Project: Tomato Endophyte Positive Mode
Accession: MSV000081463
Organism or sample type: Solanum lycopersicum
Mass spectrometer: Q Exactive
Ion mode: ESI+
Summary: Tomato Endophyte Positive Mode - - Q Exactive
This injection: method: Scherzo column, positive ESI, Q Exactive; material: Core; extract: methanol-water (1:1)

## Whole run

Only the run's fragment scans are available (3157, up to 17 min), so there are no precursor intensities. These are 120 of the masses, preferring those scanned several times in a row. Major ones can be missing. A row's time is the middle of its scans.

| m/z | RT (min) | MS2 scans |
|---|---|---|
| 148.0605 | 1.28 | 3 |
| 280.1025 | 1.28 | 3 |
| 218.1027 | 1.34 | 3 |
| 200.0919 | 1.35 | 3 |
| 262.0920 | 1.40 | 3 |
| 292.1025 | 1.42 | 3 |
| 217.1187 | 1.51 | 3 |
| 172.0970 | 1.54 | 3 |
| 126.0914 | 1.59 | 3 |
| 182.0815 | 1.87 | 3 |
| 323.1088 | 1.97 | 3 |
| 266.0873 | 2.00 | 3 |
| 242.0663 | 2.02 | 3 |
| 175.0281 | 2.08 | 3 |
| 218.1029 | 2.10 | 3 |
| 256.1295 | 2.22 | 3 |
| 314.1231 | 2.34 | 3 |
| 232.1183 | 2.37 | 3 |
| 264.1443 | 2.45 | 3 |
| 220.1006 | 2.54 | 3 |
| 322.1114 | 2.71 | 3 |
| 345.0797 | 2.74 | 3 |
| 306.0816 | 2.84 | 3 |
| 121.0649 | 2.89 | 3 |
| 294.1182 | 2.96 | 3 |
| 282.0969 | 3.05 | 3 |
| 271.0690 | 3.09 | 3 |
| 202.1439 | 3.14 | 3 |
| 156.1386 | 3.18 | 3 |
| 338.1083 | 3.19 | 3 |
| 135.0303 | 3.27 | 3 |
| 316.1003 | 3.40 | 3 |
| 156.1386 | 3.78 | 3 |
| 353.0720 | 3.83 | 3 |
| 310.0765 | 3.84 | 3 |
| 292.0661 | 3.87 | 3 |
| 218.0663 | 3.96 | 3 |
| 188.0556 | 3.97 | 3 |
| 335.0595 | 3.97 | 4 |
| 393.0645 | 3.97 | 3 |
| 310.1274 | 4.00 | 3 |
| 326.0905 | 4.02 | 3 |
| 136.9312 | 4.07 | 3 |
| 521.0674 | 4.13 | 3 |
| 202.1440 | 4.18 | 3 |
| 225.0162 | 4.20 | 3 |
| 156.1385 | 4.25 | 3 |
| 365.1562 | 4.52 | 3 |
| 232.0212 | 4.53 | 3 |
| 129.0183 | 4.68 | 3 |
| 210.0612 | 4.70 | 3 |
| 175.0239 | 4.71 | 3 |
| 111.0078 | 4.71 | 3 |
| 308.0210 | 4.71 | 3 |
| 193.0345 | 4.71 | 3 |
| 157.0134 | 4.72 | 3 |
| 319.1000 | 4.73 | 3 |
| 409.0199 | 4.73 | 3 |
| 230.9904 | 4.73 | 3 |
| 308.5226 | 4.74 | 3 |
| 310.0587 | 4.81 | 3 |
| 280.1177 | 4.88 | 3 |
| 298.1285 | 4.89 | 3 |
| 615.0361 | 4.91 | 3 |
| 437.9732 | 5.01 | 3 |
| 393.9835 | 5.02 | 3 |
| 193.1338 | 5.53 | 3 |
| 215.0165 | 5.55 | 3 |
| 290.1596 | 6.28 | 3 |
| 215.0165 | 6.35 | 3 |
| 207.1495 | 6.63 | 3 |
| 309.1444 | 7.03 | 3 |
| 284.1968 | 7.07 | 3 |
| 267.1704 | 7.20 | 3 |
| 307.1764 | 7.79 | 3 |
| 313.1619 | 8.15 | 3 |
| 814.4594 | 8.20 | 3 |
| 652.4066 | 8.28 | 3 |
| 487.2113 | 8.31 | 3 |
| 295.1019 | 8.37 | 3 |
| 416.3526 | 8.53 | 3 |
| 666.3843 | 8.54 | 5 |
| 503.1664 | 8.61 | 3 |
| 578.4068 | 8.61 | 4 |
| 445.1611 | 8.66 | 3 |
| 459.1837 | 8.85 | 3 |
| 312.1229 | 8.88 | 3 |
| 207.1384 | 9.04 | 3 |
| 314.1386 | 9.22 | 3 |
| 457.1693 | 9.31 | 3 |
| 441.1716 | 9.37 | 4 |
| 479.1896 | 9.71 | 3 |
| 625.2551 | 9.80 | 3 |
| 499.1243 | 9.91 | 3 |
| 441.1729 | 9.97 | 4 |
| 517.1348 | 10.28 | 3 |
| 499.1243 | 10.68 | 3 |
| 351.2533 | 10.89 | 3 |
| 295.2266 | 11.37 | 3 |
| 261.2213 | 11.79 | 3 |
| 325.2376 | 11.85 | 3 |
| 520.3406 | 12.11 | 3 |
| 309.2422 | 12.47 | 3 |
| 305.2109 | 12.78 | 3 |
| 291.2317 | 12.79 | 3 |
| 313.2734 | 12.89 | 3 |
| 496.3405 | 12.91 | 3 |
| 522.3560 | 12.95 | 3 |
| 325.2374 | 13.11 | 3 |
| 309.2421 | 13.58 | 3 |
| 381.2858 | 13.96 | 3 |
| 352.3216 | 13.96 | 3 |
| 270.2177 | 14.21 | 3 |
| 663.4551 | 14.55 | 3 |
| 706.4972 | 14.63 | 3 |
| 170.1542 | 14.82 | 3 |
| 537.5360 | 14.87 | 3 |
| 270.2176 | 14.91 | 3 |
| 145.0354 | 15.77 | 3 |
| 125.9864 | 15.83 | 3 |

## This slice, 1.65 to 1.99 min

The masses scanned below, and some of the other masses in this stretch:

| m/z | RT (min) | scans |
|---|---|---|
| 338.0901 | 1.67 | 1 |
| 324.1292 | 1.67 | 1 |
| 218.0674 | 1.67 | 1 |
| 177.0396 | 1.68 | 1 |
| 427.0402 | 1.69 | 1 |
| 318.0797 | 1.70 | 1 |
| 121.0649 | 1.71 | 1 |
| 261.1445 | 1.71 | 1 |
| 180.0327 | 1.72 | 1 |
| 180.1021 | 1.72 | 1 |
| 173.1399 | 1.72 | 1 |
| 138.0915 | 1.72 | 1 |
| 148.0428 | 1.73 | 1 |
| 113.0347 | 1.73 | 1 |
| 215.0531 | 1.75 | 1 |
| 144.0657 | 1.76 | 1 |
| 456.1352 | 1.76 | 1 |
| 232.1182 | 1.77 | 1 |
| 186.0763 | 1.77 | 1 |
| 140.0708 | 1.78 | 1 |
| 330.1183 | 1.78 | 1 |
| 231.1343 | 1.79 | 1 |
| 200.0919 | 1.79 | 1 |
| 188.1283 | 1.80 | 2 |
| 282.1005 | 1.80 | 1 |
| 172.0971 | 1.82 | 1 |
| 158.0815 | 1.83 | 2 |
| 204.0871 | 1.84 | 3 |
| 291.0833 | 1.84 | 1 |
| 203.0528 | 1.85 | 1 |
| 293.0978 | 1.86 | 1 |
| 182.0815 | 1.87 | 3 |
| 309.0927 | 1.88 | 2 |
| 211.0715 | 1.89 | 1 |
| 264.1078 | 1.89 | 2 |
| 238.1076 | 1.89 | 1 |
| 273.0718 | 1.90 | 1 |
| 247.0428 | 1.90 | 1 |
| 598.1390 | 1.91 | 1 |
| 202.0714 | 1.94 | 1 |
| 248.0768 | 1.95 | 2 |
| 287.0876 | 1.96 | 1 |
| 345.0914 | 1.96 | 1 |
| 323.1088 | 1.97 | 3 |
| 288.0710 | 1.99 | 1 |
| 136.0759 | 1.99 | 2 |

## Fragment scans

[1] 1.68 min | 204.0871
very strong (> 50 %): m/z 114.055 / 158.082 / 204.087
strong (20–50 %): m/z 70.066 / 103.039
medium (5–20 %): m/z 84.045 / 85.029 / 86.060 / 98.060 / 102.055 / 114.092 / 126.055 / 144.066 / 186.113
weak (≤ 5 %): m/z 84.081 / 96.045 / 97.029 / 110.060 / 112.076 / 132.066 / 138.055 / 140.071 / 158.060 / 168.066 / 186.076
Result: Ion formula C8H14NO5+; adduct and structure open. (p = 1.00).
Assigned peaks: 70.066: C4H8N+ loss of C4H6O5; 84.045: C4H6NO+ loss of C4H8O4; 85.029: C4H5O2+ loss of C4H9NO3; 86.060: C4H8NO+ loss of C4H6O4; 96.045: C5H6NO+ loss of C3H8O4; 97.029: C5H5O2+ loss of C3H9NO3; 98.060: C5H8NO+ loss of C3H6O4; 102.055: C4H8NO2+ loss of C4H6O3; 103.039: C4H7O3+ loss of C4H7NO2; 114.055: C5H8NO2+ loss of C3H6O3; 114.092: C6H12NO+ loss of C2H2O4; 126.055: C6H8NO2+ loss of C2H6O3; 138.055: C7H8NO2+; 144.066: C6H10NO3+ loss of C2H4O2; 158.082: C7H12NO3+ loss of CH2O2; 204.087: precursor

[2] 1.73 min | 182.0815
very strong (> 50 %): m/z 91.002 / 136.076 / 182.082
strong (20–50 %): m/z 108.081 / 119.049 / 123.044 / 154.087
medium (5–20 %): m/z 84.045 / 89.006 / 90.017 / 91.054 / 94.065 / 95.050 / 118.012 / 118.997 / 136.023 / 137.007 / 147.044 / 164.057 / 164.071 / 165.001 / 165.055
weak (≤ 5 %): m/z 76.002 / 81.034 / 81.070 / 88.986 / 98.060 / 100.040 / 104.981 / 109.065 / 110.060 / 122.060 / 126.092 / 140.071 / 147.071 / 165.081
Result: Ion formula C9H12NO3+; adduct and structure open. (p = 1.00).
Assigned peaks: 84.045: C4H6NO+ loss of C5H6O2; 91.054: C7H7+ loss of C2H5NO3; 94.065: C6H8N+ loss of C3H4O3; 95.050: C6H7O+ loss of C3H5NO2; 100.040: C4H6NO2+ loss of C5H6O; 108.081: C7H10N+ loss of C2H2O3; 119.049: C8H7O+ loss of CH5NO2; 123.044: C7H7O2+ loss of C2H5NO; 126.092: C7H12NO+ loss of C2O2; 136.076: C8H10NO+ loss of CH2O2; 147.044: C9H7O2+ loss of H2O + NH3; 154.087: C8H12NO2+ loss of CO; 164.071: C9H10NO2+ loss of H2O; 165.055: C9H9O3+ loss of NH3; 182.082: precursor
Candidates for C9H11NO3 [M+H]+, with the chance of each: 0.28 Tyrosine, NC(Cc1ccc(O)cc1)C(=O)O; 0.72 other

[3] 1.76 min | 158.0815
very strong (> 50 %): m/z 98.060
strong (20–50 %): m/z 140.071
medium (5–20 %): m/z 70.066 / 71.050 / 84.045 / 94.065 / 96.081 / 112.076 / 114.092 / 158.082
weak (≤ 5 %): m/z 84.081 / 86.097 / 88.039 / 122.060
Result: Ion formula C7H12NO3+; adduct and structure open. This scan alone may not settle the call. (p = 0.97).
Assigned peaks: 70.066: C4H8N+ loss of C3H4O3; 71.050: C4H7O+ loss of C3H5NO2; 84.045: C4H6NO+ loss of C3H6O2; 94.065: C6H8N+ loss of CH2O2 + H2O; 96.081: C6H10N+ loss of CH2O3; 98.060: C5H8NO+ loss of C2H4O2; 112.076: C6H10NO+ loss of CH2O2; 114.092: C6H12NO+ loss of CO2; 140.071: C7H10NO2+ loss of H2O; 158.082: precursor

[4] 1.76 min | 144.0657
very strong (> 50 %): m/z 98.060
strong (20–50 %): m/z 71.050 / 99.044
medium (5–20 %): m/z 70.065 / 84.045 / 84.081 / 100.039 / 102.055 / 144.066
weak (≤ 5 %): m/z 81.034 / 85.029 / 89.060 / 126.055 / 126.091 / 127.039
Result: Level 3: related to the [M+H]+ ion of Phloroglucinol, Oc1cc(O)cc(O)c1, with +H3N (+17.0265 Da). That gives C6H10NO3+. The scaffold is a hypothesis.
Assigned peaks: 70.065: C4H8N+ loss of C2H2O3; 71.050: C4H7O+ loss of C2H3NO2; 81.034: C5H5O+ loss of CH5NO2; 84.045: C4H6NO+ loss of C2H4O2; 98.060: C5H8NO+ loss of CH2O2; 99.044: C5H7O2+ loss of CH3NO; 126.055: C6H8NO2+ loss of H2O; 127.039: C6H7O3+ loss of NH3; 144.066: precursor

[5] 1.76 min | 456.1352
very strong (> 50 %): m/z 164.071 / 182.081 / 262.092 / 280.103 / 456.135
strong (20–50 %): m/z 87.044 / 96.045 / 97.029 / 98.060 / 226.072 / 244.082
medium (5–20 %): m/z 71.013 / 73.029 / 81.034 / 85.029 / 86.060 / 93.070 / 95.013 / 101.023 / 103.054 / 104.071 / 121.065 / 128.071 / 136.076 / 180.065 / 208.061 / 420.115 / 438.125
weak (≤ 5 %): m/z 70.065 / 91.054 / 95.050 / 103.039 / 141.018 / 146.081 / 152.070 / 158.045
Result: Ion formula C16H26NO14+; adduct and structure open. (p = 0.95).
Assigned peaks: 71.013: C3H3O2+; 73.029: C3H5O2+; 81.034: C5H5O+; 85.029: C4H5O2+; 86.060: C4H8NO+; 87.044: C4H7O2+; 91.054: C7H7+; 93.070: C7H9+; 95.013: C5H3O2+; 96.045: C5H6NO+; 97.029: C5H5O2+; 98.060: C5H8NO+; 101.023: C4H5O3+; 103.039: C4H7O3+; 103.054: C8H7+; 104.071: C4H10NO2+; 121.065: C8H9O+; 128.071: C6H10NO2+; 136.076: C8H10NO+; 141.018: C6H5O4+; 146.081: C6H12NO3+; 158.045: C6H8NO4+; 164.071: C9H10NO2+; 180.065: C9H10NO3+; 182.081: C9H12NO3+; 208.061: C10H10NO4+; 226.072: C10H12NO5+; 244.082: C10H14NO6+; 262.092: C10H16NO7+ loss of C6H10O7; 280.103: C10H18NO8+ loss of C6H8O6; 420.115: C16H22NO12+ loss of 2 H2O; 438.125: C16H24NO13+ loss of H2O; 456.135: precursor

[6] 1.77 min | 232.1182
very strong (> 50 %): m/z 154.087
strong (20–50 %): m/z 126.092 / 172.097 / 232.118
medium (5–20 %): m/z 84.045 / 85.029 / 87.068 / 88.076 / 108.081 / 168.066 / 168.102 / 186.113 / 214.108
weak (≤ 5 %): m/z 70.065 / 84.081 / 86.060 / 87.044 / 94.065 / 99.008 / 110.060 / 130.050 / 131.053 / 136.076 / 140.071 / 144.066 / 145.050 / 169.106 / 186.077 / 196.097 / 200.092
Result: Ion C10H18NO5+, likely [M+H]+ of C10H17NO5; structure open. (p = 0.97). Likely class: Carboxylic acids and derivatives.
Assigned peaks: 84.045: C4H6NO+ loss of C6H12O4; 85.029: C4H5O2+ loss of C6H13NO3; 88.076: C4H10NO+ loss of C6H8O4; 108.081: C7H10N+ loss of C3H8O5; 126.092: C7H12NO+ loss of C3H6O4; 145.050: C6H9O4+ loss of C4H9NO; 154.087: C8H12NO2+ loss of C2H6O3; 168.066: C8H10NO3+; 168.102: C9H14NO2+ loss of CH2O2 + H2O; 172.097: C8H14NO3+ loss of C2H4O2; 186.113: C9H16NO3+ loss of CH2O2; 214.108: C10H16NO4+ loss of H2O; 232.118: precursor

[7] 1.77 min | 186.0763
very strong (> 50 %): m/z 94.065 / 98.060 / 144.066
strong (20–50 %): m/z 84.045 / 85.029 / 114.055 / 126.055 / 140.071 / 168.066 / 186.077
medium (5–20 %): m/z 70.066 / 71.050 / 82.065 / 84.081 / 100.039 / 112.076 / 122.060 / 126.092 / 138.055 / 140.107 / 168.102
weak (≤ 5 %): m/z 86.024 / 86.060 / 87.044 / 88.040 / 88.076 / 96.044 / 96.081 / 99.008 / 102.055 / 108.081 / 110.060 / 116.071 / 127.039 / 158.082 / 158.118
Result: Ion formula C8H12NO4+; adduct and structure open. (p = 1.00).
Assigned peaks: 70.066: C4H8N+ loss of C4H4O4; 71.050: C4H7O+ loss of C4H5NO3; 82.065: C5H8N+ loss of C3H4O4; 84.045: C4H6NO+ loss of C4H6O3; 84.081: C5H10N+ loss of C3H2O4; 85.029: C4H5O2+ loss of C4H7NO2; 94.065: C6H8N+ loss of C2H4O4; 96.044: C5H6NO+ loss of C3H6O3; 98.060: C5H8NO+ loss of C3H4O3; 100.039: C4H6NO2+ loss of C4H6O2; 112.076: C6H10NO+ loss of C2H2O3; 114.055: C5H8NO2+ loss of C3H4O2; 116.071: C5H10NO2+ loss of C3H2O2; 122.060: C7H8NO+ loss of CH2O2 + H2O; 126.055: C6H8NO2+ loss of C2H4O2; 138.055: C7H8NO2+ loss of CH4O2; 140.071: C7H10NO2+ loss of CH2O2; 144.066: C6H10NO3+ loss of C2H2O; 168.066: C8H10NO3+ loss of H2O; 186.077: precursor

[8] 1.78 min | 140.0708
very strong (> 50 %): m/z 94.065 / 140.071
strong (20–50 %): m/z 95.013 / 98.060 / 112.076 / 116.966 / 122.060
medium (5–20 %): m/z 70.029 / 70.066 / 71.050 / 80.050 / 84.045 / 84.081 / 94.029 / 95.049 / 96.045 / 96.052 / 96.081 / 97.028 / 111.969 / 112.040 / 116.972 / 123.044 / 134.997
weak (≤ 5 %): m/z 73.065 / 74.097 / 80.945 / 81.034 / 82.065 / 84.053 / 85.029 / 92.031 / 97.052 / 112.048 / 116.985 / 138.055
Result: Ion formula C7H10NO2+; adduct and structure open. (p = 1.00).
Assigned peaks: 70.029: C3H4NO+ loss of C4H6O; 70.066: C4H8N+ loss of C3H2O2; 71.050: C4H7O+ loss of C3H3NO; 73.065: C4H9O+ loss of C3HNO; 80.050: C5H6N+ loss of C2H4O2; 81.034: C5H5O+ loss of C2H5NO; 82.065: C5H8N+ loss of C2H2O2; 84.045: C4H6NO+ loss of C3H4O; 84.081: C5H10N+ loss of C2O2; 85.029: C4H5O2+ loss of C3H5N; 94.029: C5H4NO+ loss of C2H6O; 94.065: C6H8N+ loss of CH2O2; 95.013: C5H3O2+ loss of C2H7N; 95.049: C6H7O+ loss of CH3NO; 96.045: C5H6NO+ loss of C2H4O; 96.081: C6H10N+ loss of CO2; 97.028: C5H5O2+ loss of C2H5N; 98.060: C5H8NO+ loss of C2H2O; 112.040: C5H6NO2+ loss of C2H4; 112.076: C6H10NO+ loss of CO; 122.060: C7H8NO+ loss of H2O; 123.044: C7H7O2+ loss of NH3; 140.071: precursor

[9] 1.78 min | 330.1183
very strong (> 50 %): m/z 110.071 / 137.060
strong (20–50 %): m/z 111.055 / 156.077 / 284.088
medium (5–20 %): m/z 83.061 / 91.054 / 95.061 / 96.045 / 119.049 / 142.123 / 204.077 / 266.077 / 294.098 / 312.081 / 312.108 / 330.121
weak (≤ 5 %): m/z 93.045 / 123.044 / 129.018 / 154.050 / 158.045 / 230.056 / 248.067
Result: Neutral losses: H2O to 312.108, 2 H2O to 294.098. Fragments with one fitting formula: 156.077 C6H10N3O2+, 142.123 C8H16NO+, 111.055 C5H7N2O+, 110.071 C5H8N3+, 96.045 C5H6NO+, 95.061 C5H7N2+, 91.054 C7H7+, 83.061 C4H7N2+. Commonly read as 110.071 (histidine immonium), though other structures fit. No formula scored well. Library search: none.

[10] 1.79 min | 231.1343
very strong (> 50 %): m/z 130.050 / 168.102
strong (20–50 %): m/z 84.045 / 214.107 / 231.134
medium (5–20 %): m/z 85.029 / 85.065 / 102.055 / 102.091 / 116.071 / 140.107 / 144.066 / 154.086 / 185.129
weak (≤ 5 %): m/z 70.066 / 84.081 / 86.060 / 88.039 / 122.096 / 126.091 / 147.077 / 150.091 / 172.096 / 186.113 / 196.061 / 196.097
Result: Ion C10H19N2O4+, likely [M+H]+ of C10H18N2O4; structure open. (p = 0.87).
Assigned peaks: 70.066: C4H8N+ loss of C6H11NO4; 84.045: C4H6NO+ loss of C6H13NO3; 85.029: C4H5O2+ loss of C6H14N2O2; 85.065: C5H9O+ loss of C5H10N2O3; 102.055: C4H8NO2+ loss of C6H11NO2; 102.091: C5H12NO+ loss of C5H7NO3; 116.071: C5H10NO2+ loss of C5H9NO2; 126.091: C7H12NO+ loss of C3H7NO3; 130.050: C5H8NO3+ loss of C5H11NO; 140.107: C8H14NO+ loss of C2H5NO3; 144.066: C6H10NO3+ loss of C4H9NO; 154.086: C8H12NO2+ loss of C2H7NO2; 168.102: C9H14NO2+ loss of CH5NO2; 185.129: C9H17N2O2+ loss of CH2O2; 214.107: C10H16NO4+ loss of NH3; 231.134: precursor
Candidates for C10H18N2O4 [M+H]+, with the chance of each: 0.09 CC(=O)CC(C)NC(CCC(N)=O)C(=O)O; 0.03 valerylglutamine, CCCCC(=O)NC(CCC(N)=O)C(=O)O; 0.88 other

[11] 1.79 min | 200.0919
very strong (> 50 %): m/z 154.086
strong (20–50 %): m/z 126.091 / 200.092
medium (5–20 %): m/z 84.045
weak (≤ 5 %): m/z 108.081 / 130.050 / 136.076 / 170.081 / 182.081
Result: Ion formula C9H14NO4+; adduct and structure open. (p = 1.00).
Assigned peaks: 84.045: C4H6NO+ loss of C5H8O3; 108.081: C7H10N+ loss of C2H4O4; 126.091: C7H12NO+ loss of C2H2O3; 154.086: C8H12NO2+ loss of CH2O2; 200.092: precursor

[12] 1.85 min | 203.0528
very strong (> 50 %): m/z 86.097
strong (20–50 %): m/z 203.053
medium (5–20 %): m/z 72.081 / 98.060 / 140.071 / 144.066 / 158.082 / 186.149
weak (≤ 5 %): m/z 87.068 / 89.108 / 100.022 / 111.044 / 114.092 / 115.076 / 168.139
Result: Fragments with one fitting formula: 98.060 C5H8NO+. No formula scored well. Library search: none.

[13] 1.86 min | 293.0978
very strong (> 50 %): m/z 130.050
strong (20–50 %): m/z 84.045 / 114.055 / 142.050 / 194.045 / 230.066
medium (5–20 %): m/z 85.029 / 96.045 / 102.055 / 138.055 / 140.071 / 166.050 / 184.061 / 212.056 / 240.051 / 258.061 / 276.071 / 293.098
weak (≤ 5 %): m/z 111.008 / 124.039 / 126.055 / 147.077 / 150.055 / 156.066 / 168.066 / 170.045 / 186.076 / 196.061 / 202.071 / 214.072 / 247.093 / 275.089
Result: Ion C10H17N2O8+, likely [M+H]+ of C10H16N2O8; structure open. (p = 0.99).
Assigned peaks: 84.045: C4H6NO+; 85.029: C4H5O2+; 96.045: C5H6NO+ loss of C5H11NO7; 102.055: C4H8NO2+ loss of C6H9NO6; 114.055: C5H8NO2+ loss of C5H9NO6; 126.055: C6H8NO2+ loss of C4H9NO6; 130.050: C5H8NO3+ loss of C5H9NO5; 138.055: C7H8NO2+ loss of C3H9NO6; 140.071: C7H10NO2+ loss of C3H7NO6; 142.050: C6H8NO3+ loss of C4H9NO5; 147.077: C5H11N2O3+ loss of C5H6O5; 166.050: C8H8NO3+; 170.045: C7H8NO4+ loss of C3H9NO4; 184.061: C8H10NO4+ loss of C2H7NO4; 194.045: C9H8NO4+; 202.071: C8H12NO5+ loss of C2H5NO3; 212.056: C9H10NO5+; 230.066: C9H12NO6+ loss of CH5NO2; 240.051: C10H10NO6+ loss of 2 H2O + NH3; 247.093: C9H15N2O6+ loss of CH2O2; 258.061: C10H12NO7+ loss of H2O + NH3; 276.071: C10H14NO8+ loss of NH3; 293.098: precursor

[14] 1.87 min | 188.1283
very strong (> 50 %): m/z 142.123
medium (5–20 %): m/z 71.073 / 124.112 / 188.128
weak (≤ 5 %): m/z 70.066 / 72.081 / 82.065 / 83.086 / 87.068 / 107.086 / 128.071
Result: Ion C9H18NO3+, likely [M+H]+ of C9H17NO3; structure open. (p = 0.98).
Assigned peaks: 70.066: C4H8N+ loss of C5H10O3; 72.081: C4H10N+ loss of C5H8O3; 124.112: C8H14N+ loss of CH2O2 + H2O; 142.123: C8H16NO+ loss of CH2O2; 188.128: precursor
Candidates for C9H17NO3 [M+H]+, with the chance of each: 0.15 CC(=O)C(C)NC(C(=O)O)C(C)C (in silico); 0.05 CCC(=O)CNC(C(=O)O)C(C)C (in silico); 0.80 other

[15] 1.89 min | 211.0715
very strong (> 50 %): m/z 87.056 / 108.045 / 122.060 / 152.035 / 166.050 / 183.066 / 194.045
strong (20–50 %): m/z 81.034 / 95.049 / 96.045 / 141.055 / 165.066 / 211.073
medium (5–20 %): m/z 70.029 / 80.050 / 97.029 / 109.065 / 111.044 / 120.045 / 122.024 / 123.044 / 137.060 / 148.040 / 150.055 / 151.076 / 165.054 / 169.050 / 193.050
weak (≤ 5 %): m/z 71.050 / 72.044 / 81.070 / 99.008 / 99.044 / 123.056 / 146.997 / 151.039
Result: Ion formula C9H11N2O4+; adduct and structure open. (p = 0.99). Likely class: Carboxylic acids and derivatives.
Assigned peaks: 70.029: C3H4NO+ loss of C6H7NO3; 80.050: C5H6N+ loss of C4H5NO4; 81.034: C5H5O+ loss of C4H6N2O3; 87.056: C3H7N2O+ loss of C6H4O3; 95.049: C6H7O+ loss of C3H4N2O3; 96.045: C5H6NO+ loss of C4H5NO3; 97.029: C5H5O2+ loss of C4H6N2O2; 108.045: C6H6NO+ loss of C3H5NO3; 109.065: C7H9O+ loss of C2H2N2O3; 111.044: C6H7O2+ loss of C3H4N2O2; 120.045: C7H6NO+ loss of C2H5NO3; 122.024: C6H4NO2+ loss of C3H7NO2; 122.060: C7H8NO+ loss of C2H3NO3; 123.044: C7H7O2+ loss of C2H4N2O2; 123.056: C6H7N2O+ loss of C3H4O3; 137.060: C8H9O2+ loss of CH2N2O2; 141.055: C7H9O3+ loss of C2H2N2O; 148.040: C8H6NO2+ loss of CH5NO2; 150.055: C8H8NO2+ loss of CH3NO2; 152.035: C7H6NO3+ loss of C2H5NO; 165.066: C8H9N2O2+ loss of CH2O2; 166.050: C8H8NO3+ loss of CH3NO; 169.050: C8H9O4+ loss of CH2N2; 194.045: C9H8NO4+ loss of NH3; 211.073: precursor

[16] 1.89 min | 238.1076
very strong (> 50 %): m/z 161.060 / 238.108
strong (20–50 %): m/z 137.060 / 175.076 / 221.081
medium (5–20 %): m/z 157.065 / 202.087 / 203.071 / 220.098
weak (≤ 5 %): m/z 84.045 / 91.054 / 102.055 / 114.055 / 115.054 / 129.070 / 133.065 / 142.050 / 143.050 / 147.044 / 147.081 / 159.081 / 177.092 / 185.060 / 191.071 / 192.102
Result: Ion formula C12H16NO4+; adduct and structure open. (p = 1.00).
Assigned peaks: 129.070: C10H9+ loss of C2H7NO4; 137.060: C8H9O2+ loss of C4H7NO2; 157.065: C11H9O+; 161.060: C10H9O2+ loss of C2H7NO2; 175.076: C11H11O2+ loss of CH5NO2; 185.060: C12H9O2+ loss of 2 H2O + NH3; 202.087: C12H12NO2+ loss of 2 H2O; 203.071: C12H11O3+ loss of H2O + NH3; 220.098: C12H14NO3+ loss of H2O; 221.081: C12H13O4+ loss of NH3; 238.108: precursor

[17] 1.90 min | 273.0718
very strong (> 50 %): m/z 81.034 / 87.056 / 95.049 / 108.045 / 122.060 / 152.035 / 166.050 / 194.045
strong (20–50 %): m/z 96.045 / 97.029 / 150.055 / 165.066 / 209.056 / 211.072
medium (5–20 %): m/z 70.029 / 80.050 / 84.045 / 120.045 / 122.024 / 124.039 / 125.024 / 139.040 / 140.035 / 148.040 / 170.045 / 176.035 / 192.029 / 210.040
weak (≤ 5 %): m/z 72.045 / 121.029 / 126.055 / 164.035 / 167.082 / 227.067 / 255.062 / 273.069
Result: Ion formula C10H13N2O7+; adduct and structure open. (p = 0.98).
Assigned peaks: 70.029: C3H4NO+; 80.050: C5H6N+ loss of C5H7NO7; 81.034: C5H5O+ loss of C5H8N2O6; 84.045: C4H6NO+ loss of C6H7NO6; 87.056: C3H7N2O+ loss of C7H6O6; 95.049: C6H7O+ loss of C4H6N2O6; 96.045: C5H6NO+ loss of C5H7NO6; 97.029: C5H5O2+ loss of C5H8N2O5; 108.045: C6H6NO+ loss of C4H7NO6; 120.045: C7H6NO+ loss of C3H7NO6; 121.029: C7H5O2+ loss of C3H8N2O5; 122.024: C6H4NO2+ loss of C4H9NO5; 122.060: C7H8NO+ loss of C3H5NO6; 124.039: C6H6NO2+ loss of C4H7NO5; 125.024: C6H5O3+ loss of C4H8N2O4; 139.040: C7H7O3+ loss of C3H6N2O4; 140.035: C6H6NO3+ loss of C4H7NO4; 148.040: C8H6NO2+ loss of C2H7NO5; 150.055: C8H8NO2+ loss of C2H5NO5; 152.035: C7H6NO3+ loss of C3H7NO4; 164.035: C8H6NO3+ loss of C2H7NO4; 165.066: C8H9N2O2+ loss of C2H4O5; 166.050: C8H8NO3+ loss of C2H5NO4; 167.082: C8H11N2O2+ loss of C2H2O5; 170.045: C7H8NO4+ loss of C3H5NO3; 176.035: C9H6NO3+; 192.029: C9H6NO4+; 194.045: C9H8NO4+ loss of CH5NO3; 209.056: C9H9N2O4+ loss of CH2O2 + H2O; 210.040: C9H8NO5+ loss of CH5NO2; 211.072: C9H11N2O4+ loss of CH2O3; 273.069: precursor

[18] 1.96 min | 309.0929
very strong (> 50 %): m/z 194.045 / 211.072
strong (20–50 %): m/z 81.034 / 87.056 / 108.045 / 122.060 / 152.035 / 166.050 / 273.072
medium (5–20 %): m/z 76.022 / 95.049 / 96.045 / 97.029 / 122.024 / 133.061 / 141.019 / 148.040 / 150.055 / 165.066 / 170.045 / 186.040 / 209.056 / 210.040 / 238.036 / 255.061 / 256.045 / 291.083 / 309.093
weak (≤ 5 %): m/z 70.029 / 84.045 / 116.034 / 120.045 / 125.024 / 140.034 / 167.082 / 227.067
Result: Ion C10H17N2O9+, likely [M+H]+ of C10H16N2O9; structure open. (p = 0.72).
Assigned peaks: 70.029: C3H4NO+; 81.034: C5H5O+; 84.045: C4H6NO+; 87.056: C3H7N2O+; 95.049: C6H7O+; 96.045: C5H6NO+; 97.029: C5H5O2+; 108.045: C6H6NO+; 116.034: C4H6NO3+ loss of C6H11NO6; 120.045: C7H6NO+; 122.024: C6H4NO2+; 122.060: C7H8NO+ loss of C3H9NO8; 133.061: C4H9N2O3+ loss of C6H8O6; 140.034: C6H6NO3+ loss of C4H11NO6; 141.019: C6H5O4+ loss of C4H12N2O5; 148.040: C8H6NO2+; 150.055: C8H8NO2+; 152.035: C7H6NO3+; 165.066: C8H9N2O2+; 166.050: C8H8NO3+; 167.082: C8H11N2O2+ loss of C2H6O7; 170.045: C7H8NO4+ loss of C3H9NO5; 186.040: C7H8NO5+ loss of C3H9NO4; 194.045: C9H8NO4+; 209.056: C9H9N2O4+; 210.040: C9H8NO5+; 211.072: C9H11N2O4+; 227.067: C9H11N2O5+; 238.036: C10H8NO6+; 255.061: C10H11N2O6+ loss of 3 H2O; 256.045: C10H10NO7+ loss of 2 H2O + NH3; 273.072: C10H13N2O7+ loss of 2 H2O; 291.083: C10H15N2O8+ loss of H2O; 309.093: precursor
Candidates for C10H16N2O9 [M+H]+, with the chance of each: 0.15 NC(=O)CC(NC(=O)C1OC(O)C(O)C(O)C1O)C(=O)O (in silico); 0.85 other

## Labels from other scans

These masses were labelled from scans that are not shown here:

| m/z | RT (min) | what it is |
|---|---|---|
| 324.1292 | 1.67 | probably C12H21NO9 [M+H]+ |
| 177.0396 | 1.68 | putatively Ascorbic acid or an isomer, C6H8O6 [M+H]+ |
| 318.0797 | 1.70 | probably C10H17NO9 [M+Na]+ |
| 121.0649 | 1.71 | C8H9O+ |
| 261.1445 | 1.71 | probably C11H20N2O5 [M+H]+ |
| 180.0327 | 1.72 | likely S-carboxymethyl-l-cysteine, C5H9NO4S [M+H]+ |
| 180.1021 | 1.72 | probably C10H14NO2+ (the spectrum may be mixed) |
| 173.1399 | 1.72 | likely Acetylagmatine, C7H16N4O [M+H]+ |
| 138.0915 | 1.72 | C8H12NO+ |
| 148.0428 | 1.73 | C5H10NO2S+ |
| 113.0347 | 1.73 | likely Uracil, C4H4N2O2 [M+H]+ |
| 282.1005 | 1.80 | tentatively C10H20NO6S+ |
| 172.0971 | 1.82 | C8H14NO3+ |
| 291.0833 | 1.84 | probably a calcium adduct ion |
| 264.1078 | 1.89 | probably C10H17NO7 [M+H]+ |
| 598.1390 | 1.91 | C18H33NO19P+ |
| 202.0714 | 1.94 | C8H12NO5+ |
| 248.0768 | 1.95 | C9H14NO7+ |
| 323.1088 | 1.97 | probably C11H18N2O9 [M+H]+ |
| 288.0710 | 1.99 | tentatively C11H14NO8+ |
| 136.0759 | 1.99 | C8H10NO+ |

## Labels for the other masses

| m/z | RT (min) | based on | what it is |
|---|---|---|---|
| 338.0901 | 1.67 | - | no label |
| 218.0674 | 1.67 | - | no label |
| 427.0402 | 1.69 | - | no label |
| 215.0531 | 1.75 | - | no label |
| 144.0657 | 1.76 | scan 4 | C6H10NO3+ |
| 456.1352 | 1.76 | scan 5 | C16H26NO14+ |
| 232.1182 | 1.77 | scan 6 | probably C10H17NO5 [M+H]+ |
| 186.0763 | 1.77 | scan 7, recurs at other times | C8H12NO4+ (perhaps background, or a peak's tail) |
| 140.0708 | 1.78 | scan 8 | C7H10NO2+ |
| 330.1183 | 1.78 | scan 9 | no label |
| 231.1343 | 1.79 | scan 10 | probably C10H18N2O4 [M+H]+ |
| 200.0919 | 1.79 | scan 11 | C9H14NO4+ |
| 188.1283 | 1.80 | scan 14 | probably C9H17NO3 [M+H]+ |
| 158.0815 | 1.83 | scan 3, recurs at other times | probably C7H12NO3+ (perhaps background, or a peak's tail) |
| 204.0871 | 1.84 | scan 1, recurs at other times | C8H14NO5+ (perhaps background, or a peak's tail) |
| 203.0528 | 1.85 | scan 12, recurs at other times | no label (perhaps background, or a peak's tail) |
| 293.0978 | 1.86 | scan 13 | probably C10H16N2O8 [M+H]+ |
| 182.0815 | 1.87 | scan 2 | C9H12NO3+ |
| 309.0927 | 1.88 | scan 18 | probably C10H16N2O9 [M+H]+ |
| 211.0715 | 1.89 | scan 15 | C9H11N2O4+ |
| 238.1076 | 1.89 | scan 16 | C12H16NO4+ |
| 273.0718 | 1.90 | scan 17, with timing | probably [M+H-2H2O]+ of the molecule that gives 309.0927 (C10H16N2O9) |
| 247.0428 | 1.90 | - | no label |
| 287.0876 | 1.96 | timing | probably [M+H-2H2O]+ of the molecule that gives 323.1088 (C11H18N2O9) |
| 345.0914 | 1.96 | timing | probably [M+Na]+ of the molecule that gives 323.1088 (C11H18N2O9) |

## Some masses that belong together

- At 1.88 min, 2 masses probably come from one molecule, C10H16N2O9: 309.0927 [M+H]+ and 273.0718 [M+H-2H2O]+.
- At 1.97 min, 3 masses probably come from one molecule, C11H18N2O9: 323.1088 [M+H]+, 345.0914 [M+Na]+ and 287.0876 [M+H-2H2O]+.